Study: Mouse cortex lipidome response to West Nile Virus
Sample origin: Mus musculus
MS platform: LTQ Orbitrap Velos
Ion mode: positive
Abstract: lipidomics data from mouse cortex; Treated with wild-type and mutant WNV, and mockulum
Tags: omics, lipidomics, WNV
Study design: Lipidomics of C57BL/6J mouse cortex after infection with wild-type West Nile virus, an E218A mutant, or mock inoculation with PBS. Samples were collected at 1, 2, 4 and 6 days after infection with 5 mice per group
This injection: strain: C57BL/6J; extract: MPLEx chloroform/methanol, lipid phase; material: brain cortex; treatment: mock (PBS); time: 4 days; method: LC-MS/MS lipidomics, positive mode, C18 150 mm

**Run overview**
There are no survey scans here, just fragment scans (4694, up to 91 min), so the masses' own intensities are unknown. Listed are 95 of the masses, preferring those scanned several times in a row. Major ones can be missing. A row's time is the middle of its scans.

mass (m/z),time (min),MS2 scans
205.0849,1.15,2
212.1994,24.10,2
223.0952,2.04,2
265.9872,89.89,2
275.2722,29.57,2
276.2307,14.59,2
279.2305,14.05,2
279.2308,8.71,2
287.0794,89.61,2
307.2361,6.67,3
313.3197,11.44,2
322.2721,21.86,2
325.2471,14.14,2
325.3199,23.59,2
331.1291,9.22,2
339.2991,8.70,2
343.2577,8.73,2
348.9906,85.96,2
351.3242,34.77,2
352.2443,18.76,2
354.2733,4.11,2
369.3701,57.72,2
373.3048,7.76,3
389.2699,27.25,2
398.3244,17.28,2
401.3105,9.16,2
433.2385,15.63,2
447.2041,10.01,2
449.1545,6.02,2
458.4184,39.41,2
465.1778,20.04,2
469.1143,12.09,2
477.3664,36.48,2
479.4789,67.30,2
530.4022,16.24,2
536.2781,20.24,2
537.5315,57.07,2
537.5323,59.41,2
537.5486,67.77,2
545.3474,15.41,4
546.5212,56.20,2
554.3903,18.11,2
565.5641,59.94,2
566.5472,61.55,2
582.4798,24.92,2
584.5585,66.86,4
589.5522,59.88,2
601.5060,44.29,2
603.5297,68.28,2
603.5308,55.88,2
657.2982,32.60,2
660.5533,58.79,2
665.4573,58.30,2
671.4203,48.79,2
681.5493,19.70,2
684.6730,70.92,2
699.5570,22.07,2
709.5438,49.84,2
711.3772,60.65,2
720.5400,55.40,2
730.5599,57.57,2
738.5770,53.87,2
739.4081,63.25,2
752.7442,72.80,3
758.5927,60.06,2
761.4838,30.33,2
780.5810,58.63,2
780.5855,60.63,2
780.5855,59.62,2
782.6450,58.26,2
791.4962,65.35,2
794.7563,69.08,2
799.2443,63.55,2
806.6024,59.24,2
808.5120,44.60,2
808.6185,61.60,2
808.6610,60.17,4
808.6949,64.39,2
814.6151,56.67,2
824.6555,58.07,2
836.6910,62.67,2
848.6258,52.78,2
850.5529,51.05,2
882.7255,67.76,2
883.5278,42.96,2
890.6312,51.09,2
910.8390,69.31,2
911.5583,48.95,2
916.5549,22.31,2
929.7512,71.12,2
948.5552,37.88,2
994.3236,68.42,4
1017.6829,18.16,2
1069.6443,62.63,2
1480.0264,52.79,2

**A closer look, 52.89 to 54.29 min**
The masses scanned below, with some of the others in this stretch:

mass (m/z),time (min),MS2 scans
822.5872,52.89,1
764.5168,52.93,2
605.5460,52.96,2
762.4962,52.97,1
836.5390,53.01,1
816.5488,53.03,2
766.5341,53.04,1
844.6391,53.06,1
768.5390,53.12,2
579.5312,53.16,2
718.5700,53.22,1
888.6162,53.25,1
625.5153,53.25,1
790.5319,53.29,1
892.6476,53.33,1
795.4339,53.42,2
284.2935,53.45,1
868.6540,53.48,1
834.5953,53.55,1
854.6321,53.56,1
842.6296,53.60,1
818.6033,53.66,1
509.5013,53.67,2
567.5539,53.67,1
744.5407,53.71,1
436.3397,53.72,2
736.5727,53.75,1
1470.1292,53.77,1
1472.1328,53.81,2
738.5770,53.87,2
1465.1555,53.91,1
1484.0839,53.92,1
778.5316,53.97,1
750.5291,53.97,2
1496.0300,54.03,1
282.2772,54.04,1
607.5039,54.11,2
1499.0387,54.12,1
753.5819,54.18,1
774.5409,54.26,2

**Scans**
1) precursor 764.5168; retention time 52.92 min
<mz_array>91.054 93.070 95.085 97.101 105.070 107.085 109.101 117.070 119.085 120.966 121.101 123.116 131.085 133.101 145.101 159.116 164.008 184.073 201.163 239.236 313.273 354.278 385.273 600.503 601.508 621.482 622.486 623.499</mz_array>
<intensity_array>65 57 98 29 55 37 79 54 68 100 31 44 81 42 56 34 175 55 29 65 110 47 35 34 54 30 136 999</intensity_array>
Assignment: The ion is C43H75NO8P+.

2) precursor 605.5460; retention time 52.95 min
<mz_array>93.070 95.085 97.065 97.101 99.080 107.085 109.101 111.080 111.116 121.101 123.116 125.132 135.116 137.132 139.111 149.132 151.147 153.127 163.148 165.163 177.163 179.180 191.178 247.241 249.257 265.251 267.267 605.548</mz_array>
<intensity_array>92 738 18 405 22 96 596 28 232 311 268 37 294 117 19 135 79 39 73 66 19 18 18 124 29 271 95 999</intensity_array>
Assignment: C39H73O4+; most likely C39H74O5 as [M+H-H2O]+. No structure assigned. Estimated probability 0.95. Likely class: Glycerolipids.
Peaks:
  93.070 C7H9+
  95.085 C7H11+
  97.101 C7H13+
  107.085 C8H11+
  109.101 C8H13+
  111.116 C8H15+
  121.101 C9H13+
  123.116 C9H15+
  125.132 C9H17+
  135.116 C10H15+
  137.132 C10H17+
  149.132 C11H17+
  151.147 C11H19+
  153.127 C10H17O+
  163.148 C12H19+
  165.163 C12H21+
  247.241 C18H31+
  265.251 C18H33O+
  267.267 C18H35O+
  605.548 precursor

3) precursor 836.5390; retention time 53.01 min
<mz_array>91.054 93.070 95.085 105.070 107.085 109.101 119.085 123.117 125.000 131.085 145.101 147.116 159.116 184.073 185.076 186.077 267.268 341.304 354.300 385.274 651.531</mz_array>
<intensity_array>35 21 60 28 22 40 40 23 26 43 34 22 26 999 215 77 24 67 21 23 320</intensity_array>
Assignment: phosphatidylserine; PS 40:6; C46H78NO10P; [M+H]+. Sum composition; the individual chains are not resolved.
Peaks:
  95.085 C7H11+
  109.101 C8H13+
  119.085 C9H11+
  131.085 C10H11+
  341.304 C21H41O3+

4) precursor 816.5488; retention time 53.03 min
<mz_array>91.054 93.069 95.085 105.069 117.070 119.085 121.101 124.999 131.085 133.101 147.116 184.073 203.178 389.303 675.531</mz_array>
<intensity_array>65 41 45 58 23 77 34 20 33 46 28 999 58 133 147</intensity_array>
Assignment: The ion is C47H79NO8P+. Estimated probability 1.00. Likely class: Glycerophospholipids.
Peaks:
  91.054 C7H7+
  93.069 C7H9+
  95.085 C7H11+
  105.069 C8H9+
  119.085 C9H11+
  133.101 C10H13+
  184.073 C5H15NO4P+
  203.178 C15H23+
  389.303 C25H41O3+

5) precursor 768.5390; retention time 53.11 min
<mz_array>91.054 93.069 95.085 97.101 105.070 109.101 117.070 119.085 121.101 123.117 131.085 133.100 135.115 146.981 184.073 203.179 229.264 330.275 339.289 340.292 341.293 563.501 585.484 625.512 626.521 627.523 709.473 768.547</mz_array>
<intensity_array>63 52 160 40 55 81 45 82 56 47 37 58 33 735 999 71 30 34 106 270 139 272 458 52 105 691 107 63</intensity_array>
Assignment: Mass differences fit C2H8NO4P to 627.523. Small ions: 133.100 C10H13+, 121.101 C9H13+, 119.085 C9H11+, 109.101 C8H13+, 105.070 C8H9+, 95.085 C7H11+, 93.069 C7H9+, 91.054 C7H7+.

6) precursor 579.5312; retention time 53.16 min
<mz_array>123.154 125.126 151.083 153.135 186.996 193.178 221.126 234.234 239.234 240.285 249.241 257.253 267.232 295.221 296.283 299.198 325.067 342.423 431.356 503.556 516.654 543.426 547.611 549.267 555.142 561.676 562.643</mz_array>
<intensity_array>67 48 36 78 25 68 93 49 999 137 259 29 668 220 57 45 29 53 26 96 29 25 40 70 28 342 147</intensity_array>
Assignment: The ion is C37H71O4+. A better scan would help confirm this.

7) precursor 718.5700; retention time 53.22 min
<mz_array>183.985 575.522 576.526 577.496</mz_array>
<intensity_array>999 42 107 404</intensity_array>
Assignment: Tentative composition C40H81NO7P+. A better scan would help confirm this. Some main peaks are unassigned, so the spectrum may be mixed.

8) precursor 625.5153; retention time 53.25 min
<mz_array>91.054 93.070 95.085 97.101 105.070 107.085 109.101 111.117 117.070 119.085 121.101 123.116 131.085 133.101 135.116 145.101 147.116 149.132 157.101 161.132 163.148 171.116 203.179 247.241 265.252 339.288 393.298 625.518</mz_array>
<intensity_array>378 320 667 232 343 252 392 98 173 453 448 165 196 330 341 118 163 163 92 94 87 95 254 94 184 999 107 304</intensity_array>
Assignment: C41H69O4+; most likely C41H70O5 as [M+H-H2O]+. No structure assigned. Estimated probability 0.98. Likely class: Glycerolipids.
Peaks:
  91.054 C7H7+
  93.070 C7H9+
  95.085 C7H11+
  97.101 C7H13+
  105.070 C8H9+
  107.085 C8H11+
  109.101 C8H13+
  111.117 C8H15+
  117.070 C9H9+
  119.085 C9H11+
  121.101 C9H13+
  123.116 C9H15+
  131.085 C10H11+
  133.101 C10H13+
  135.116 C10H15+
  145.101 C11H13+
  147.116 C11H15+
  149.132 C11H17+
  157.101 C12H13+
  161.132 C12H17+
  163.148 C12H19+
  171.116 C13H15+
  203.179 C15H23+
  247.241 C18H31+
  265.252 C18H33O+
  339.288 C21H39O3+
  393.298 C24H41O4+
  625.518 precursor

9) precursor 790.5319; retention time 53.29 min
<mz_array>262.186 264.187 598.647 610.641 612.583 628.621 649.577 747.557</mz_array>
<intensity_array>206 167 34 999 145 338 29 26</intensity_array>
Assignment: The ion is C45H77NO8P+. A better scan would help confirm this. Some main peaks are unassigned, so the spectrum may be mixed.

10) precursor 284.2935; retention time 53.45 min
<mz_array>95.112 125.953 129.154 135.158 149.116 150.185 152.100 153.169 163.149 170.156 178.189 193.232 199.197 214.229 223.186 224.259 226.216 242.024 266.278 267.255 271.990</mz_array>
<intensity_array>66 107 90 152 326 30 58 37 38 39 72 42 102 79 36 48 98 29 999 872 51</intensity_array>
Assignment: The ion is C18H38NO+.

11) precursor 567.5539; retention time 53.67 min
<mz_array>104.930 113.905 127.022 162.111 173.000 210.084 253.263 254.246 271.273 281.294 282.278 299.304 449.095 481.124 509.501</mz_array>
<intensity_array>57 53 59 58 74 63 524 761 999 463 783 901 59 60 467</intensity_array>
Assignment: Candidate ion formulas, none certain: C34H71N4O2+ 0.39.

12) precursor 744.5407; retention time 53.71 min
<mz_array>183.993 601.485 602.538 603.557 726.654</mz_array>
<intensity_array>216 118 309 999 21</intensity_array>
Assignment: Tentative composition C41H77NO8P+. The selected precursor is its M+2 isotope peak. Estimated probability 0.59.

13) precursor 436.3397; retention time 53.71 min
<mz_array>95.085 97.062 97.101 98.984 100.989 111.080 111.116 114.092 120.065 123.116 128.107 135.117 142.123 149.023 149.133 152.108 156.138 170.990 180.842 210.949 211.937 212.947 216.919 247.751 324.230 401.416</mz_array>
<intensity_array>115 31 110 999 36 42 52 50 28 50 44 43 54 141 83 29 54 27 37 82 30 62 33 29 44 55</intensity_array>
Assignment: Tentative composition C26H46NO4+.

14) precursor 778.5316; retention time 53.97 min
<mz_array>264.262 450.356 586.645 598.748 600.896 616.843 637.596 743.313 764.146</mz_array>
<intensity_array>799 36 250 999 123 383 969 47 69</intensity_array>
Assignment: The ion is C44H77NO8P+. A better scan would help confirm this. Some main peaks are unassigned, so the spectrum may be mixed.

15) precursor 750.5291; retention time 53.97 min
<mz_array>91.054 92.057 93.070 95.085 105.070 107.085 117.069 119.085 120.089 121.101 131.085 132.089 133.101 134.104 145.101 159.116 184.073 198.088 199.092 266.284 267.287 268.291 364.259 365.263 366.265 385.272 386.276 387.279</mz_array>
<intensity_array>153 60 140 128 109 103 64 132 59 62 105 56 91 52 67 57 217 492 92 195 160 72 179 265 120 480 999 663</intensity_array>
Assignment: Small ions: 159.116 C12H15+, 145.101 C11H13+, 133.101 C10H13+, 131.085 C10H11+, 121.101 C9H13+, 119.085 C9H11+, 117.069 C9H9+, 107.085 C8H11+, 105.070 C8H9+, 95.085 C7H11+, 93.070 C7H9+, 91.054 C7H7+. Possible markers: 91.054 (benzyl or tropylium).

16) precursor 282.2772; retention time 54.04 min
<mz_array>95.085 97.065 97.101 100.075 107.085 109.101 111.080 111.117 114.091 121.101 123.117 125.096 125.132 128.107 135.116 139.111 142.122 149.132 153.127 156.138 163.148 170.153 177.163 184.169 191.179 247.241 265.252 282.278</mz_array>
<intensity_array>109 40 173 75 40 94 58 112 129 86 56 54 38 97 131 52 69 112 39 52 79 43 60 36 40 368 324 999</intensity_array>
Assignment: Tentatively the lipid FA 18:1 amide (C18H35NO, [M+H]+). Estimated probability 0.51.
Peaks:
  95.085 C7H11+
  97.065 C6H9O+
  97.101 C7H13+
  100.075 C5H10NO+
  107.085 C8H11+
  109.101 C8H13+
  111.080 C7H11O+
  111.117 C8H15+
  114.091 C6H12NO+
  121.101 C9H13+
  123.117 C9H15+
  125.096 C8H13O+
  125.132 C9H17+
  128.107 C7H14NO+
  135.116 C10H15+
  139.111 C9H15O+
  142.122 C8H16NO+
  149.132 C11H17+
  153.127 C10H17O+
  156.138 C9H18NO+
  170.153 C10H20NO+
  184.169 C11H22NO+
  247.241 C18H31+
  265.252 C18H33O+
  282.278 precursor

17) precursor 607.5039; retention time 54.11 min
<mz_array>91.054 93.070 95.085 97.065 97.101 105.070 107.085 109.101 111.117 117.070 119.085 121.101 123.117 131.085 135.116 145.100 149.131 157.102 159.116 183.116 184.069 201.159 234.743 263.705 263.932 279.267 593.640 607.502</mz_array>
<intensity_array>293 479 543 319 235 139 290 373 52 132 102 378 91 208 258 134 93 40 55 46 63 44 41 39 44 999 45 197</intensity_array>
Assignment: Tentative composition C41H67O3+.
Peaks:
  91.054 C7H7+
  93.070 C7H9+
  95.085 C7H11+
  97.065 C6H9O+
  97.101 C7H13+
  105.070 C8H9+
  107.085 C8H11+
  109.101 C8H13+
  111.117 C8H15+
  117.070 C9H9+
  119.085 C9H11+
  121.101 C9H13+
  123.117 C9H15+
  131.085 C10H11+
  135.116 C10H15+
  145.100 C11H13+
  149.131 C11H17+
  157.102 C12H13+
  159.116 C12H15+
  183.116 C14H15+
  279.267 C19H35O+
  607.502 precursor

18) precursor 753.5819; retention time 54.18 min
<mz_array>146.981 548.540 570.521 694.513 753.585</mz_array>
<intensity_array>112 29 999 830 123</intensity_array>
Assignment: Probably SM 36:1;O2, C41H83N2O6P, as [M+Na]+. Estimated probability 0.80.
Peaks:
  146.981 C2H5NaO4P+
  694.513 C38H74NNaO6P+
  753.585 precursor

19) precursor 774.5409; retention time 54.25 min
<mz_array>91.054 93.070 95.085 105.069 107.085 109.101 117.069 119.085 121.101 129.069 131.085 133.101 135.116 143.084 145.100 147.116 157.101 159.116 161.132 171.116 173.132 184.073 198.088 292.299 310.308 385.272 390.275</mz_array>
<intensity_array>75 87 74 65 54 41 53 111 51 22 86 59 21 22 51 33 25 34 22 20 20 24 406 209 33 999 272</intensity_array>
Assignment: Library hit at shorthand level: PE O-40:8 | C45H76NO7P | [M+H]+.
Peaks:
  91.054 C7H7+
  93.070 C7H9+
  95.085 C7H11+
  105.069 C8H9+
  107.085 C8H11+
  109.101 C8H13+
  117.069 C9H9+
  119.085 C9H11+
  121.101 C9H13+
  129.069 C10H9+
  131.085 C10H11+
  133.101 C10H13+
  135.116 C10H15+
  143.084 C11H11+
  145.100 C11H13+
  147.116 C11H15+
  157.101 C12H13+
  159.116 C12H15+
  161.132 C12H17+
  171.116 C13H15+
  173.132 C13H17+
  184.073 C5H15NO4P+
  198.088 C6H17NO4P+
  292.299 C20H38N+
  385.272 C25H37O3+
  390.275 C20H41NO4P+

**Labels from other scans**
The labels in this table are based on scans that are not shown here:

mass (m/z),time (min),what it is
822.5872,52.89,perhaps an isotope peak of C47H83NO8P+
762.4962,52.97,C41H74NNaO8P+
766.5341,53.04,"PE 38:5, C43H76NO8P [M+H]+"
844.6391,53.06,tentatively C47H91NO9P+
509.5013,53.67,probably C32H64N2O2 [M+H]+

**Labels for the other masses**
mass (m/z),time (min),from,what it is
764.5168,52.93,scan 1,probably C43H75NO8P+
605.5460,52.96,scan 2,probably C39H74O5 [M+H-H2O]+
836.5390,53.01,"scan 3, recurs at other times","PS 40:6, C46H78NO10P [M+H]+ (perhaps background, or a peak's tail)"
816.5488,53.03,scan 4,C47H79NO8P+
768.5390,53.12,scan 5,not assigned
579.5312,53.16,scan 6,probably C37H71O4+
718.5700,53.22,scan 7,tentatively C40H81NO7P+ (the spectrum may be mixed)
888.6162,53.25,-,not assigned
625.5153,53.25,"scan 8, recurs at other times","probably C41H70O5 [M+H-H2O]+ (perhaps background, or a peak's tail)"
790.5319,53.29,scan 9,probably C45H77NO8P+ (the spectrum may be mixed)
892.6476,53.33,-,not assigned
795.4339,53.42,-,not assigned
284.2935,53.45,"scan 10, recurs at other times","probably C18H38NO+ (perhaps background, or a peak's tail)"
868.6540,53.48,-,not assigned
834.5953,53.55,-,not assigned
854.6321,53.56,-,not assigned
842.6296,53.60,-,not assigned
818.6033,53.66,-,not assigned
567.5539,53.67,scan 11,not assigned
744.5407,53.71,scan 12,perhaps an isotope peak of C41H77NO8P+
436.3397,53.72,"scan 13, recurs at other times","tentatively C26H46NO4+ (perhaps background, or a peak's tail)"
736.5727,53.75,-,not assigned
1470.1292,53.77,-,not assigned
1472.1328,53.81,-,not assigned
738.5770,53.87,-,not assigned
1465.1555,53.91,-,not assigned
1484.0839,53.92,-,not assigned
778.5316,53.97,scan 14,probably C44H77NO8P+ (the spectrum may be mixed)
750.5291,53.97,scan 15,not assigned
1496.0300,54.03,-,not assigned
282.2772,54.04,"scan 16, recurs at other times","tentatively FA 18:1 amide, C18H35NO [M+H]+, usually a lab contaminant (perhaps background, or a peak's tail)"
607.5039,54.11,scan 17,tentatively C41H67O3+
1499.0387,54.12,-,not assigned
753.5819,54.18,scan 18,"likely SM 36:1;O2, C41H83N2O6P [M+Na]+"
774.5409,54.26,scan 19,"putatively PE O-40:8, C45H76NO7P [M+H]+"